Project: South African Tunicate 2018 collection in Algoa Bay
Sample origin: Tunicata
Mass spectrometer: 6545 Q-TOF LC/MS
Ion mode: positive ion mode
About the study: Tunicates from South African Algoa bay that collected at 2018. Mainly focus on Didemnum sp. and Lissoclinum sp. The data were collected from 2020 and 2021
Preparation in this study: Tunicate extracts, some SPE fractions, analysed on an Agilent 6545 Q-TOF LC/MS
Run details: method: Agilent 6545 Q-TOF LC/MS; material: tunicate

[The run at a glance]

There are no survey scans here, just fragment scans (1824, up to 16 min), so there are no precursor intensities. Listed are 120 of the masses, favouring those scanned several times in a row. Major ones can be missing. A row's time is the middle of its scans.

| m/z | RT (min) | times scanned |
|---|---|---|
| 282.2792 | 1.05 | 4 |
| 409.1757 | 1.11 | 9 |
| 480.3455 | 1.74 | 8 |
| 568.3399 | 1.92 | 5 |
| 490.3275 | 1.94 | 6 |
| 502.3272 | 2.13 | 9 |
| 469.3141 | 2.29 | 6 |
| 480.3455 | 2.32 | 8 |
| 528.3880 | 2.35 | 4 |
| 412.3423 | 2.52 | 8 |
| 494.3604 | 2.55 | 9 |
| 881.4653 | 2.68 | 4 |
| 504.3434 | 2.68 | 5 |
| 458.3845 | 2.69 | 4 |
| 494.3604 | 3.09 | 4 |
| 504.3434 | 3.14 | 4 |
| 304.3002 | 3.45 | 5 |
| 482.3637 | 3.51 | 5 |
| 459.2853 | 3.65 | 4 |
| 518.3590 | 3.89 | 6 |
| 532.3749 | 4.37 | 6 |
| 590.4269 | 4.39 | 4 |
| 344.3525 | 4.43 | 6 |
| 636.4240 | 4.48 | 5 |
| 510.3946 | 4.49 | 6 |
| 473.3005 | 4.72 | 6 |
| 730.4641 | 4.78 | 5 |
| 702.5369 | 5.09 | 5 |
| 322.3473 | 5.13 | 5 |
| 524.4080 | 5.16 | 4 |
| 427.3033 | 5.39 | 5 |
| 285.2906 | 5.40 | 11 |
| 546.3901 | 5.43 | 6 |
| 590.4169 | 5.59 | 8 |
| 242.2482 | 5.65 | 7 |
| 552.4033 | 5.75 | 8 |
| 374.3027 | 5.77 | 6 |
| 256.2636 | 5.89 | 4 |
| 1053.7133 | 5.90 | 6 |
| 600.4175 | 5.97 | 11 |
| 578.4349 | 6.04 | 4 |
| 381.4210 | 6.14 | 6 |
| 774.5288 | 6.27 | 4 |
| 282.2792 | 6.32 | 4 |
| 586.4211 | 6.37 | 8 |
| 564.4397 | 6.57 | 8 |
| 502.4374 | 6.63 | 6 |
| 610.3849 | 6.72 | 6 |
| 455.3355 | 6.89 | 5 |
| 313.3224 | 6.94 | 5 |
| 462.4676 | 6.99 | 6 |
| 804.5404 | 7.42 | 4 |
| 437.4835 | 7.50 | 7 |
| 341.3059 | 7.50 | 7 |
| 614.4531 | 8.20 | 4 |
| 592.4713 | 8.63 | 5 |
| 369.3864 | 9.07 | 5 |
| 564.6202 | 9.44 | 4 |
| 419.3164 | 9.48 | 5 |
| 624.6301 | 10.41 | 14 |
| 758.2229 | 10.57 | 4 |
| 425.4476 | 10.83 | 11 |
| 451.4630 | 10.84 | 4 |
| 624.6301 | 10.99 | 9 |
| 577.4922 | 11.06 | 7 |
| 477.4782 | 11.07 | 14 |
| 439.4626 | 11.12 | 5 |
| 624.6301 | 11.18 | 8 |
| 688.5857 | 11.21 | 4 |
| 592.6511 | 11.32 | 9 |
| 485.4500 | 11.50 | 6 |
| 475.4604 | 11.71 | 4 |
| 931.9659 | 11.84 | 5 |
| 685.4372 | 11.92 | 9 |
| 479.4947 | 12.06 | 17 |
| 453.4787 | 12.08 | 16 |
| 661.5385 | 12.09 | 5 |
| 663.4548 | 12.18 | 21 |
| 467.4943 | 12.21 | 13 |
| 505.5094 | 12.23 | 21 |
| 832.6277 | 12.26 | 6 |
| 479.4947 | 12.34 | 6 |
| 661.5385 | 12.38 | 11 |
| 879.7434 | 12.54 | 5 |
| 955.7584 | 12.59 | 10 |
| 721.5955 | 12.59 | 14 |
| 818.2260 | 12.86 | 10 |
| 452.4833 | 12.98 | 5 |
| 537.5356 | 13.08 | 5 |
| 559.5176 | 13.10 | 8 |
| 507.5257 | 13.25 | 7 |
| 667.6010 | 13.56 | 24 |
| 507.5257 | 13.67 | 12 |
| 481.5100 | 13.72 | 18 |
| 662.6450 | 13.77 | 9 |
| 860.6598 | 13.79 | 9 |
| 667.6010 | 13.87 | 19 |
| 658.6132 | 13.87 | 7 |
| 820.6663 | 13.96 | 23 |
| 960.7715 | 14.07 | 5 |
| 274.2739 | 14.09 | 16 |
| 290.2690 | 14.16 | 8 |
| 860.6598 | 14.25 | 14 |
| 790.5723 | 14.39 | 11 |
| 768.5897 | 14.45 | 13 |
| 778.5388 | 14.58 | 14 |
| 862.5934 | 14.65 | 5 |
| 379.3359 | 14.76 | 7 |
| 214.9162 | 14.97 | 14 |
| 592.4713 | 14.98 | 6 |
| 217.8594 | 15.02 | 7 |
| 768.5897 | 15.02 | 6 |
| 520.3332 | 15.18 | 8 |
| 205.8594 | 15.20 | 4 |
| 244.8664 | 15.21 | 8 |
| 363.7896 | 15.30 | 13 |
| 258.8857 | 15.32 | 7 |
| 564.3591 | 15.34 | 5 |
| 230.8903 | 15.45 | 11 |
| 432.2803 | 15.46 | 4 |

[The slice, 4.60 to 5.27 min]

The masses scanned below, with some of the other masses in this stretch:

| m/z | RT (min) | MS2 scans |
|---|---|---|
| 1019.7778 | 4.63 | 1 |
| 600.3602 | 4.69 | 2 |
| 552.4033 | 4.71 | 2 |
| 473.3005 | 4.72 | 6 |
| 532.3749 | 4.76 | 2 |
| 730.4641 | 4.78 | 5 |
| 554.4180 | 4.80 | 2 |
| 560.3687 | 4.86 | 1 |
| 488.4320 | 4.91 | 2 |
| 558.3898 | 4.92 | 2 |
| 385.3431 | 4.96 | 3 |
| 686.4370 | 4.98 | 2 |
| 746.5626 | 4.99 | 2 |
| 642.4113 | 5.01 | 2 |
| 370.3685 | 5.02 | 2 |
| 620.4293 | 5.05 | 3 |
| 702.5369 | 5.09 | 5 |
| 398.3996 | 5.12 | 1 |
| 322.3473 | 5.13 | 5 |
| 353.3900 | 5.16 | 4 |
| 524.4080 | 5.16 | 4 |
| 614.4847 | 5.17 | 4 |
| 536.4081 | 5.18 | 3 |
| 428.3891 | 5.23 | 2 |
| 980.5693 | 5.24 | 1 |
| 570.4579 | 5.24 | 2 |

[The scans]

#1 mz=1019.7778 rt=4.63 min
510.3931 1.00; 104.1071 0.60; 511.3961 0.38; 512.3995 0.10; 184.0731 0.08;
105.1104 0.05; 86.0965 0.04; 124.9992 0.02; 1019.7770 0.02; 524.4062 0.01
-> Tentative composition C52H113N2O12P2+.
Assigned peaks:
104.1071: C5H14NO+
1019.7770: precursor

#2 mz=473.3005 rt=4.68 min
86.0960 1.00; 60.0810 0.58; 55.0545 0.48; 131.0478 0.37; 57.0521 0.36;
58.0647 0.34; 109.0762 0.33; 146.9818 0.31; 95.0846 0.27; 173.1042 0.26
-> By mass alone: 109.0762 C6H9N2+, 86.0960 C5H12N+, 60.0810 C3H10N+, 58.0647 C3H8N+, 55.0545 C4H7+. Often a marker: 86.0960 (leucine or isoleucine immonium); isomers are possible.

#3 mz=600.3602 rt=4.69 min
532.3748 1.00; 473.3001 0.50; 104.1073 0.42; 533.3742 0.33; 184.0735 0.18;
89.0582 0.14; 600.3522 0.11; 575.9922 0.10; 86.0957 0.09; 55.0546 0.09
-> By mass alone: 104.1073 C5H14NO+, 86.0957 C5H12N+, 55.0546 C4H7+. Often a marker: 104.1073 (choline); isomers are possible.

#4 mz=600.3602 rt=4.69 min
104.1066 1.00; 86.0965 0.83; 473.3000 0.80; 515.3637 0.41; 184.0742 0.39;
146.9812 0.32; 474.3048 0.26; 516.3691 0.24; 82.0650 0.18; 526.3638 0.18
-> By mass alone: 104.1066 C5H14NO+, 86.0965 C5H12N+, 82.0650 C5H8N+. Often a marker: 104.1066 (choline); isomers are possible.

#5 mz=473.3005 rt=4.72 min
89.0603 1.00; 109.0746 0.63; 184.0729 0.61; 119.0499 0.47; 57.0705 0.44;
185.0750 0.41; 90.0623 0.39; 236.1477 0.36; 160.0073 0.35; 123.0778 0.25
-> By mass alone: 89.0603 C4H9O2+, 57.0705 C4H9+. Often a marker: 89.0603 (polyethylene glycol unit); isomers are possible.

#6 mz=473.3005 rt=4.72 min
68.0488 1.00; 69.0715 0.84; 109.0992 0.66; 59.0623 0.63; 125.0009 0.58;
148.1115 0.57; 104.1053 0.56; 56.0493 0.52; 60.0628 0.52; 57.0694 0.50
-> By mass alone: 148.1115 C10H14N+, 68.0488 C4H6N+, 57.0694 C4H9+, 56.0493 C3H6N+.

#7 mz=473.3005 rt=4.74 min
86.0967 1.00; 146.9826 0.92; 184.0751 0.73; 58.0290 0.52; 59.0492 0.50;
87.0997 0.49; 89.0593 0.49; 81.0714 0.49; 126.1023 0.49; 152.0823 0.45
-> By mass alone: 126.1023 C6H12N3+, 89.0593 C4H9O2+, 86.0967 C5H12N+, 59.0492 C3H7O+, 58.0290 C2H4NO+. Often a marker: 89.0593 (polyethylene glycol unit); isomers are possible.

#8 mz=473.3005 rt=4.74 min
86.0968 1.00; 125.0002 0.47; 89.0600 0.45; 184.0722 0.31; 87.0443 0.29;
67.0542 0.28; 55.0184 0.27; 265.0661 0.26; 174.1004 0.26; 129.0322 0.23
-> By mass alone: 89.0600 C4H9O2+, 87.0443 C4H7O2+, 86.0968 C5H12N+, 67.0542 C5H7+, 55.0184 C3H3O+. Often a marker: 89.0600 (polyethylene glycol unit); isomers are possible.

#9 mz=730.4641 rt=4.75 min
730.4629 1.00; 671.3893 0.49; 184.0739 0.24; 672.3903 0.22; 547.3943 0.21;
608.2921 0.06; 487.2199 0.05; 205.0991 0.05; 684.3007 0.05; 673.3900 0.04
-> Tentatively the lipid PC 28:1;O2 (C36H70NO10P, [M+Na]+). This scan alone may not settle the call.
Assigned peaks:
547.3943: C31H56NaO6+
671.3893: C33H61NaO10P+ loss of C3H9N
730.4629: precursor

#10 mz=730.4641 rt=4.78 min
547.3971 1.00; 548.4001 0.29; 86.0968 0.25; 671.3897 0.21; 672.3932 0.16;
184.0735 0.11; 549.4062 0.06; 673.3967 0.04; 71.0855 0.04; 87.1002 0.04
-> Tentatively the lipid PC 28:1;O2 (C36H70NO10P, [M+Na]+).
Assigned peaks:
86.0968: C5H12N+
671.3897: C33H61NaO10P+ loss of C3H9N

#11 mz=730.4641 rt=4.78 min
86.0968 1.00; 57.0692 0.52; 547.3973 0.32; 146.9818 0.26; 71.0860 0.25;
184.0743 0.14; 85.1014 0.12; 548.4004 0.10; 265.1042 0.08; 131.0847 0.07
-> Tentatively the lipid PC 28:1;O2 (C36H70NO10P, [M+Na]+). This scan alone may not settle the call.
Assigned peaks:
57.0692: C4H9+
71.0860: C5H11+
85.1014: C6H13+
86.0968: C5H12N+
131.0847: C10H11+
146.9818: C2H5NaO4P+
265.1042: C12H18NaO5+

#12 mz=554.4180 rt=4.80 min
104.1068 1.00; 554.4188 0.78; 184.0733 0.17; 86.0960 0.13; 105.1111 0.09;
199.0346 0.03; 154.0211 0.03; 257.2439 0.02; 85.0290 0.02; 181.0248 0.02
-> Tentative composition C28H61NO7P+. Class: Glycerophospholipids.
Assigned peaks:
86.0960: C5H12N+
104.1068: C5H14NO+
554.4188: precursor

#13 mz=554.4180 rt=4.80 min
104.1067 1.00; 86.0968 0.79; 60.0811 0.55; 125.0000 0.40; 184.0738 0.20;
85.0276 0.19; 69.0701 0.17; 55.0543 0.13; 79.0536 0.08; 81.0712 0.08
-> Tentative composition C28H61NO7P+.
Assigned peaks:
55.0543: C4H7+
60.0811: C3H10N+
69.0701: C5H9+
79.0536: C6H7+
85.0276: C4H5O2+
86.0968: C5H12N+
104.1067: C5H14NO+
125.0000: C2H6O4P+

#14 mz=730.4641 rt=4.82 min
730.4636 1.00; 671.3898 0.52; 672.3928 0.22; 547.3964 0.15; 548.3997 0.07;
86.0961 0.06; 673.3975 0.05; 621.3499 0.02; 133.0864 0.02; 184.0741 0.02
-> Tentatively the lipid PC 28:1;O2 (C36H70NO10P, [M+Na]+).
Assigned peaks:
86.0961: C5H12N+
547.3964: C31H56NaO6+
671.3898: C33H61NaO10P+ loss of C3H9N
730.4636: precursor

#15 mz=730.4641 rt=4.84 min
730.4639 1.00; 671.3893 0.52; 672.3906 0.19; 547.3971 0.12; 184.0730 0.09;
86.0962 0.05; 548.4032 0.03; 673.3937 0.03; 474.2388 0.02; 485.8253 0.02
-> Tentatively the lipid PC 28:1;O2 (C36H70NO10P, [M+Na]+).
Assigned peaks:
86.0962: C5H12N+
671.3893: C33H61NaO10P+ loss of C3H9N
730.4639: precursor

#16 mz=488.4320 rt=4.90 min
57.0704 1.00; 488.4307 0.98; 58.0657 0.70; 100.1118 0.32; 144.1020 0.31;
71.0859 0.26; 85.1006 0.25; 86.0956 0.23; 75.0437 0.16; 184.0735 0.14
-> Formula candidates: C28H58NO5+ 0.86. Under C28H58NO5+: peaks explained: 85.1006 C6H13+, 75.0437 C3H7O2+, 71.0859 C5H11+, 57.0704 C4H9+.

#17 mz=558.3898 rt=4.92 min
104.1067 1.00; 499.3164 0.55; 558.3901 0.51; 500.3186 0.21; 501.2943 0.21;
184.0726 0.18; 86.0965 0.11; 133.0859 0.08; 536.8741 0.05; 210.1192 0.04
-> Likely formula C28H58NO6P ([M+Na]+, ion C28H58NNaO6P+). Class: Glycerophospholipids.
Assigned peaks:
86.0965: C5H12N+
104.1067: C5H14NO+
499.3164: C25H49NaO6P+ loss of C3H9N
558.3901: precursor

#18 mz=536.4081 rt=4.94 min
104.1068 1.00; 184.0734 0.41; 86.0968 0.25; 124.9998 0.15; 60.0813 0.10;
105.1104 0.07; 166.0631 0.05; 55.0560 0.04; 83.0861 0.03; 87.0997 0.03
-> Likely the lipid LPC O-20:1 (C28H58NO6P, [M+H]+).
Assigned peaks:
60.0813: C3H10N+
86.0968: C5H12N+
104.1068: C5H14NO+
124.9998: C2H6O4P+
166.0631: C5H13NO3P+

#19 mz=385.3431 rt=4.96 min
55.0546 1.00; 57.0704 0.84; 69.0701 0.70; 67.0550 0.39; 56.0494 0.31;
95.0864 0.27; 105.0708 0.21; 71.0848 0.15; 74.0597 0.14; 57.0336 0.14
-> Tentative composition C22H45N2O3+.
Assigned peaks:
55.0546: C4H7+
56.0494: C3H6N+
57.0336: C3H5O+
57.0704: C4H9+
67.0550: C5H7+
69.0701: C5H9+
71.0848: C5H11+
74.0597: C3H8NO+
95.0864: C7H11+
105.0708: C8H9+

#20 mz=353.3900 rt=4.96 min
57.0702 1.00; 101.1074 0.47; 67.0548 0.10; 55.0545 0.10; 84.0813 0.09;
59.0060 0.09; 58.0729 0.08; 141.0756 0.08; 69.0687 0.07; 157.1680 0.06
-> Tentative composition C23H49N2+. Another ion of the same compound would help confirm this.
Assigned peaks:
55.0545: C4H7+
57.0702: C4H9+
67.0548: C5H7+
84.0813: C5H10N+
101.1074: C5H13N2+

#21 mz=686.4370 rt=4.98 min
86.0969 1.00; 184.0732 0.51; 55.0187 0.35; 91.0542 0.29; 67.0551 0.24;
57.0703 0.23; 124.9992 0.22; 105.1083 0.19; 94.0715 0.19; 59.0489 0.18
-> Tentatively the lipid PC 26:1;O (C34H66NO9P, [M+Na]+). This scan alone may not settle the call.
Assigned peaks:
55.0187: C3H3O+
57.0703: C4H9+
59.0489: C3H7O+
67.0551: C5H7+
86.0969: C5H12N+
91.0542: C7H7+

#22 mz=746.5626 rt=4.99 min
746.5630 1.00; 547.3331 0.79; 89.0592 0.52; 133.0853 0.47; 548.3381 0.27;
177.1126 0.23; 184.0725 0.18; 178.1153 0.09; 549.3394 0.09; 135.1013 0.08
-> Likely formula C37H76O13 ([M+NH4]+, ion C37H80NO13+). This scan alone may not settle the call.
Assigned peaks:
89.0592: C4H9O2+
133.0853: C6H13O3+
135.1013: C6H15O3+
177.1126: C8H17O4+
547.3331: C24H51O13+
746.5630: precursor

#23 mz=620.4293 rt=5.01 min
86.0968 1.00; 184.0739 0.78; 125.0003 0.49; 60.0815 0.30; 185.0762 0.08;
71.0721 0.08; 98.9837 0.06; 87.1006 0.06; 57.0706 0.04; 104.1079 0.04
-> phosphatidylcholine; PC 24:1; C32H62NO8P; [M+H]+.
Assigned peaks:
57.0706: C4H9+
60.0815: C3H10N+
86.0968: C5H12N+
98.9837: H4O4P+
104.1079: C5H14NO+
125.0003: C2H6O4P+

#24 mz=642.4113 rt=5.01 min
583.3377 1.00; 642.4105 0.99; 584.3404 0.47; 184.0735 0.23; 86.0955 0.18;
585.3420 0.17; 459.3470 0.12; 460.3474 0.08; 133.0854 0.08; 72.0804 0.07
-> Elutes with scan 23, and together they fit one molecule, C32H62NO8P, as [M+H]+ there and [M+Na]+ here. Likely the lipid PC 24:1 (C32H62NO8P, [M+Na]+).
Assigned peaks:
72.0804: C4H10N+
86.0955: C5H12N+
459.3470: C29H47O4+
583.3377: C29H53NaO8P+ loss of C3H9N
642.4105: precursor

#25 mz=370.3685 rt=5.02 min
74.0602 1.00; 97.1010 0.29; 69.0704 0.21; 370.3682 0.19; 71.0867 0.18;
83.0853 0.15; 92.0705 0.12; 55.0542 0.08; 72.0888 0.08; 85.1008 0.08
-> Ion formula C23H48NO2+; adduct and structure open.
Assigned peaks:
55.0542: C4H7+
69.0704: C5H9+
74.0602: C3H8NO+
83.0853: C6H11+
85.1008: C6H13+
92.0705: C3H10NO2+
97.1010: C7H13+
370.3682: precursor

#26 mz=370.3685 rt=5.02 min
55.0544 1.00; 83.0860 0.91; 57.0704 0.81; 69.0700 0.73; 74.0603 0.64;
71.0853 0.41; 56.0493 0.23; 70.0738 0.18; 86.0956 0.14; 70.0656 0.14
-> Likely formula C23H47NO2 ([M+H]+, ion C23H48NO2+).
Assigned peaks:
55.0544: C4H7+
56.0493: C3H6N+
57.0704: C4H9+
69.0700: C5H9+
70.0656: C4H8N+
71.0853: C5H11+
74.0603: C3H8NO+
83.0860: C6H11+
86.0956: C5H12N+

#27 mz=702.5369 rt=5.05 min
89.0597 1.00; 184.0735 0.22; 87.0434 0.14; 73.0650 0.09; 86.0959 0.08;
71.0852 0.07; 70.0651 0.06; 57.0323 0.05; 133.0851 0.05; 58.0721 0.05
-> Likely formula C35H72O12 ([M+NH4]+, ion C35H76NO12+).
Assigned peaks:
71.0852: C5H11+
73.0650: C4H9O+
87.0434: C4H7O2+
89.0597: C4H9O2+
133.0851: C6H13O3+

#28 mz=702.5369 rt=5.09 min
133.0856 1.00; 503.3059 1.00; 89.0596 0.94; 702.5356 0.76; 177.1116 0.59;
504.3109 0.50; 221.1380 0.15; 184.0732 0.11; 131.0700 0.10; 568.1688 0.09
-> Tentative composition C35H76NO12+.
Assigned peaks:
89.0596: C4H9O2+
131.0700: C6H11O3+
133.0856: C6H13O3+
177.1116: C8H17O4+
221.1380: C10H21O5+
503.3059: C22H47O12+
702.5356: precursor
Candidates for C35H72O12 [M+NH4]+, with the chance of each:
CCCCCCCCCCCCCOCCOCCOCCOCCOCCOCCOCCOCCOCCOCCOCCO 26%
CCCCCCCCCCCC(C)OCCOCCOCCOCCOCCOCCOCCOCCOCCOCCOCCO (in silico) 4%
other 70%

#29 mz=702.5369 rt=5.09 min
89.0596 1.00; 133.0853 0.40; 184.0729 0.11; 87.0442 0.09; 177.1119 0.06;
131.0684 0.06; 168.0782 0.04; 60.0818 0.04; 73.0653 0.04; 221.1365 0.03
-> Tentative composition C35H76NO12+.
Assigned peaks:
87.0442: C4H7O2+
89.0596: C4H9O2+
133.0853: C6H13O3+
177.1119: C8H17O4+
Candidates for C35H72O12 [M+NH4]+, with the chance of each:
CCCCCCCCCCCCCOCCOCCOCCOCCOCCOCCOCCOCCOCCOCCOCCO 52%
other 48%

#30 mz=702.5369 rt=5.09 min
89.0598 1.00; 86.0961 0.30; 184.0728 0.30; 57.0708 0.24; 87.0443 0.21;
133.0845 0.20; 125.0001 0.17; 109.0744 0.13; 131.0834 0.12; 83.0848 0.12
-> By mass alone: 89.0598 C4H9O2+, 87.0443 C4H7O2+, 86.0961 C5H12N+, 83.0848 C6H11+. Often a marker: 89.0598 (polyethylene glycol unit); isomers are possible.

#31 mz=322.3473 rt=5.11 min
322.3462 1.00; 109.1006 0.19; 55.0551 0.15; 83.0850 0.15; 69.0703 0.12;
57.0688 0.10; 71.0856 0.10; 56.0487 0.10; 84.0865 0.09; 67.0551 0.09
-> Tentative composition C22H44N+.
Assigned peaks:
55.0551: C4H7+
56.0487: C3H6N+
67.0551: C5H7+
69.0703: C5H9+
71.0856: C5H11+
83.0850: C6H11+
109.1006: C8H13+
322.3462: precursor

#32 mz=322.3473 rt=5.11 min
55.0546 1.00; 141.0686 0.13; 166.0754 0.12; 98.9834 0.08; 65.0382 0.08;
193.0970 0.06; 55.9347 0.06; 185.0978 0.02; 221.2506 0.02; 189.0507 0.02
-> Tentative composition C22H44N+.
Assigned peaks:
55.0546: C4H7+
65.0382: C5H5+

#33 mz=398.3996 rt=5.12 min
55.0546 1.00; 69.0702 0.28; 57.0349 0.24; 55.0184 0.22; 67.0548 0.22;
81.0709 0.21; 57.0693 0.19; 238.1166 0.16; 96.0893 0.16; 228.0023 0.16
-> Tentative composition C25H52NO2+.
Assigned peaks:
55.0184: C3H3O+
55.0546: C4H7+
57.0693: C4H9+
67.0548: C5H7+
69.0702: C5H9+

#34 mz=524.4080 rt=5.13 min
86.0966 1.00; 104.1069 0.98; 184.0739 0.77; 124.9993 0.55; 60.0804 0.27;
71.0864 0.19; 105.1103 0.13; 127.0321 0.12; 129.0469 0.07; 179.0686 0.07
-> Likely formula C27H58NO6P ([M+H]+, ion C27H59NO6P+).
Assigned peaks:
60.0804: C3H10N+
71.0864: C5H11+
86.0966: C5H12N+
104.1069: C5H14NO+
124.9993: C2H6O4P+
Candidates for C27H58NO6P [M+H]+, with the chance of each:
Edelfosine, CCCCCCCCCCCCCCCCCCOCC(COP(=O)([O-])OCC[N+](C)(C)C)OC 27%
other 73%

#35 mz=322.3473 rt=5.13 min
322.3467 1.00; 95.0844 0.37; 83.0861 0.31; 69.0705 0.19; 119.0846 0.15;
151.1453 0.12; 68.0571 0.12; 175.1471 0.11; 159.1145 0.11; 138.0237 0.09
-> Tentative composition C22H44N+. This scan alone may not settle the call.

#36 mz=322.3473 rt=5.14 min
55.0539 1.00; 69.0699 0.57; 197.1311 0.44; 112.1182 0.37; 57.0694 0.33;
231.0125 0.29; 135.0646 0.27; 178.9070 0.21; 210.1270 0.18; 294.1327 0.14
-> Tentative composition C22H44N+. Much of the strong signal is not assigned to this ion.

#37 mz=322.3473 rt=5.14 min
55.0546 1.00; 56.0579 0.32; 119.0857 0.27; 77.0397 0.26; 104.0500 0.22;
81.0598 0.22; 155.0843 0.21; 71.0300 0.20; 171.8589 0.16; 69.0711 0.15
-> Tentative composition C22H44N+.

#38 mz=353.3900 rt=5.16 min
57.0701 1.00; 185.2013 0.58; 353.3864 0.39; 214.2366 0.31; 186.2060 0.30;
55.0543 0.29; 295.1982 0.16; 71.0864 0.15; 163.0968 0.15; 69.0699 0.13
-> By mass alone: 69.0699 C5H9+, 57.0701 C4H9+, 55.0543 C4H7+.

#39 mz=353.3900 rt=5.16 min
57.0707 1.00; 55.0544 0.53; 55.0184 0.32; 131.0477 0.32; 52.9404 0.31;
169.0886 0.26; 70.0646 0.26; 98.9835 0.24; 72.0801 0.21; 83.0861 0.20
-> By mass alone: 83.0861 C6H11+, 72.0801 C4H10N+, 70.0646 C4H8N+, 55.0544 C4H7+, 55.0184 C3H3O+. Often a marker: 70.0646 (proline immonium); isomers are possible.

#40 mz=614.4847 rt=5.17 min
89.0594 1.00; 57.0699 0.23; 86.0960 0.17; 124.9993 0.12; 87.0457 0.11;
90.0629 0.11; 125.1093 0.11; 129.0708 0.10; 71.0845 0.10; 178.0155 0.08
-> Likely formula C31H64O10 ([M+NH4]+, ion C31H68NO10+). Class: Organooxygen compounds.
Assigned peaks:
57.0699: C4H9+
71.0845: C5H11+
89.0594: C4H9O2+
Candidates for C31H64O10 [M+NH4]+, with the chance of each:
CCCCCCCCCCCCCOCCOCCOCCOCCOCCOCCOCCOCCOCCO 14%
other 86%

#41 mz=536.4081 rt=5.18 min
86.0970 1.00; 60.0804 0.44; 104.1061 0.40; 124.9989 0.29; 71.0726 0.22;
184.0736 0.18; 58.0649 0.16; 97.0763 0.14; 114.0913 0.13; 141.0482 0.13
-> Likely formula C28H58NO6P ([M+H]+, ion C28H59NO6P+). Class: Glycerophospholipids.
Assigned peaks:
58.0649: C3H8N+
60.0804: C3H10N+
86.0970: C5H12N+
104.1061: C5H14NO+
114.0913: C6H12NO+
124.9989: C2H6O4P+
Candidates for C28H58NO6P [M+H]+, with the chance of each:
CCCCCCCCCCCCCCCCCCOCC(CP(=O)([O-])OCC[N+](C)(C)C)OC(C)=O 6%
CCCCCCCCCCCCC=CCCCCCOCC(COP(=O)([O-])OCC[N+](C)(C)C)OC 5%
other 89%

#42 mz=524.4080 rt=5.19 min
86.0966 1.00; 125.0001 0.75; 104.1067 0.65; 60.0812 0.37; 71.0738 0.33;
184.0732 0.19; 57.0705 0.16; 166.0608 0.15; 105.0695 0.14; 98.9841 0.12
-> Likely formula C27H58NO6P ([M+H]+, ion C27H59NO6P+).
Assigned peaks:
57.0705: C4H9+
60.0812: C3H10N+
86.0966: C5H12N+
98.9841: H4O4P+
104.1067: C5H14NO+
105.0695: C8H9+
125.0001: C2H6O4P+
Candidates for C27H58NO6P [M+H]+, with the chance of each:
Edelfosine, CCCCCCCCCCCCCCCCCCOCC(COP(=O)([O-])OCC[N+](C)(C)C)OC 27%
other 73%

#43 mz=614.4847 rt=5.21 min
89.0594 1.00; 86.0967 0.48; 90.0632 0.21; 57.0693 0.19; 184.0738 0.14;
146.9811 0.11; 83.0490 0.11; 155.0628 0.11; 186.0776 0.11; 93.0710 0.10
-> Tentative composition C31H68NO10+.
Assigned peaks:
57.0693: C4H9+
83.0490: C5H7O+
89.0594: C4H9O2+

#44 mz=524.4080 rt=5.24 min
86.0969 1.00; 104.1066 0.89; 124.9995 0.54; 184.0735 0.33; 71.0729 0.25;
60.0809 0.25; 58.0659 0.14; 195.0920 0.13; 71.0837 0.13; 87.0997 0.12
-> Likely formula C27H58NO6P ([M+H]+, ion C27H59NO6P+).
Assigned peaks:
58.0659: C3H8N+
60.0809: C3H10N+
86.0969: C5H12N+
104.1066: C5H14NO+
124.9995: C2H6O4P+
Candidates for C27H58NO6P [M+H]+, with the chance of each:
Edelfosine, CCCCCCCCCCCCCCCCCCOCC(COP(=O)([O-])OCC[N+](C)(C)C)OC 27%
other 73%

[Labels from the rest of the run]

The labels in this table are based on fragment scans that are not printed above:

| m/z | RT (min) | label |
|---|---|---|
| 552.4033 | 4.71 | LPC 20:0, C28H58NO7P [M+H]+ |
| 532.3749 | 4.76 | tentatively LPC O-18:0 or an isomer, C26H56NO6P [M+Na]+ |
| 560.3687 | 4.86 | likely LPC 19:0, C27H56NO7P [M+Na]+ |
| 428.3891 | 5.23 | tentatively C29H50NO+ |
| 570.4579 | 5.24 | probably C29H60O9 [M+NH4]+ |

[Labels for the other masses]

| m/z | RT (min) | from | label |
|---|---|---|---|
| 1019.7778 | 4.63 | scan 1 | tentatively C52H113N2O12P2+ |
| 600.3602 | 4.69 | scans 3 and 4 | unknown |
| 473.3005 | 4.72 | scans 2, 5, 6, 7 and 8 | unknown |
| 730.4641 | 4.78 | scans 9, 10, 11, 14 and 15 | tentatively PC 28:1;O2, C36H70NO10P [M+Na]+ |
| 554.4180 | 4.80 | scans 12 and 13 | tentatively C28H61NO7P+ |
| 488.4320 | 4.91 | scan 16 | unknown |
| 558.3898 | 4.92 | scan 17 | probably C28H58NO6P [M+Na]+ |
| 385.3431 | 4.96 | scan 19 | tentatively C22H45N2O3+ |
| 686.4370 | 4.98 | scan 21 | tentatively PC 26:1;O, C34H66NO9P [M+Na]+ |
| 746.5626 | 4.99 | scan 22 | probably C37H76O13 [M+NH4]+ |
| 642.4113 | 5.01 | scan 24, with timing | probably [M+Na]+ of the molecule that gives 620.4293 (PC 24:1) |
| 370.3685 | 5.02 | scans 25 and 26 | probably C23H47NO2 [M+H]+ |
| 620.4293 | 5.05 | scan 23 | PC 24:1, C32H62NO8P [M+H]+ |
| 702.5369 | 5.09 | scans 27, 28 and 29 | probably C35H72O12 [M+NH4]+ |
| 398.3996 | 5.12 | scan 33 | tentatively C25H52NO2+ |
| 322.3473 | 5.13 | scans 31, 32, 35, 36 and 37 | tentatively C22H44N+ |
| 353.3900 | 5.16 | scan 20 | tentatively C23H49N2+ |
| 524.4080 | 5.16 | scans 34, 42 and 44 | probably C27H58NO6P [M+H]+ |
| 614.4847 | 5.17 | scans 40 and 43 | probably C31H64O10 [M+NH4]+ |
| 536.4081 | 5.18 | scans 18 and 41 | likely LPC O-20:1, C28H58NO6P [M+H]+ |
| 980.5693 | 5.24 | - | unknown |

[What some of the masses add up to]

- At 5.05 min, 2 masses probably come from one molecule, PC 24:1 (C32H62NO8P): 620.4293 [M+H]+ and 642.4113 [M+Na]+.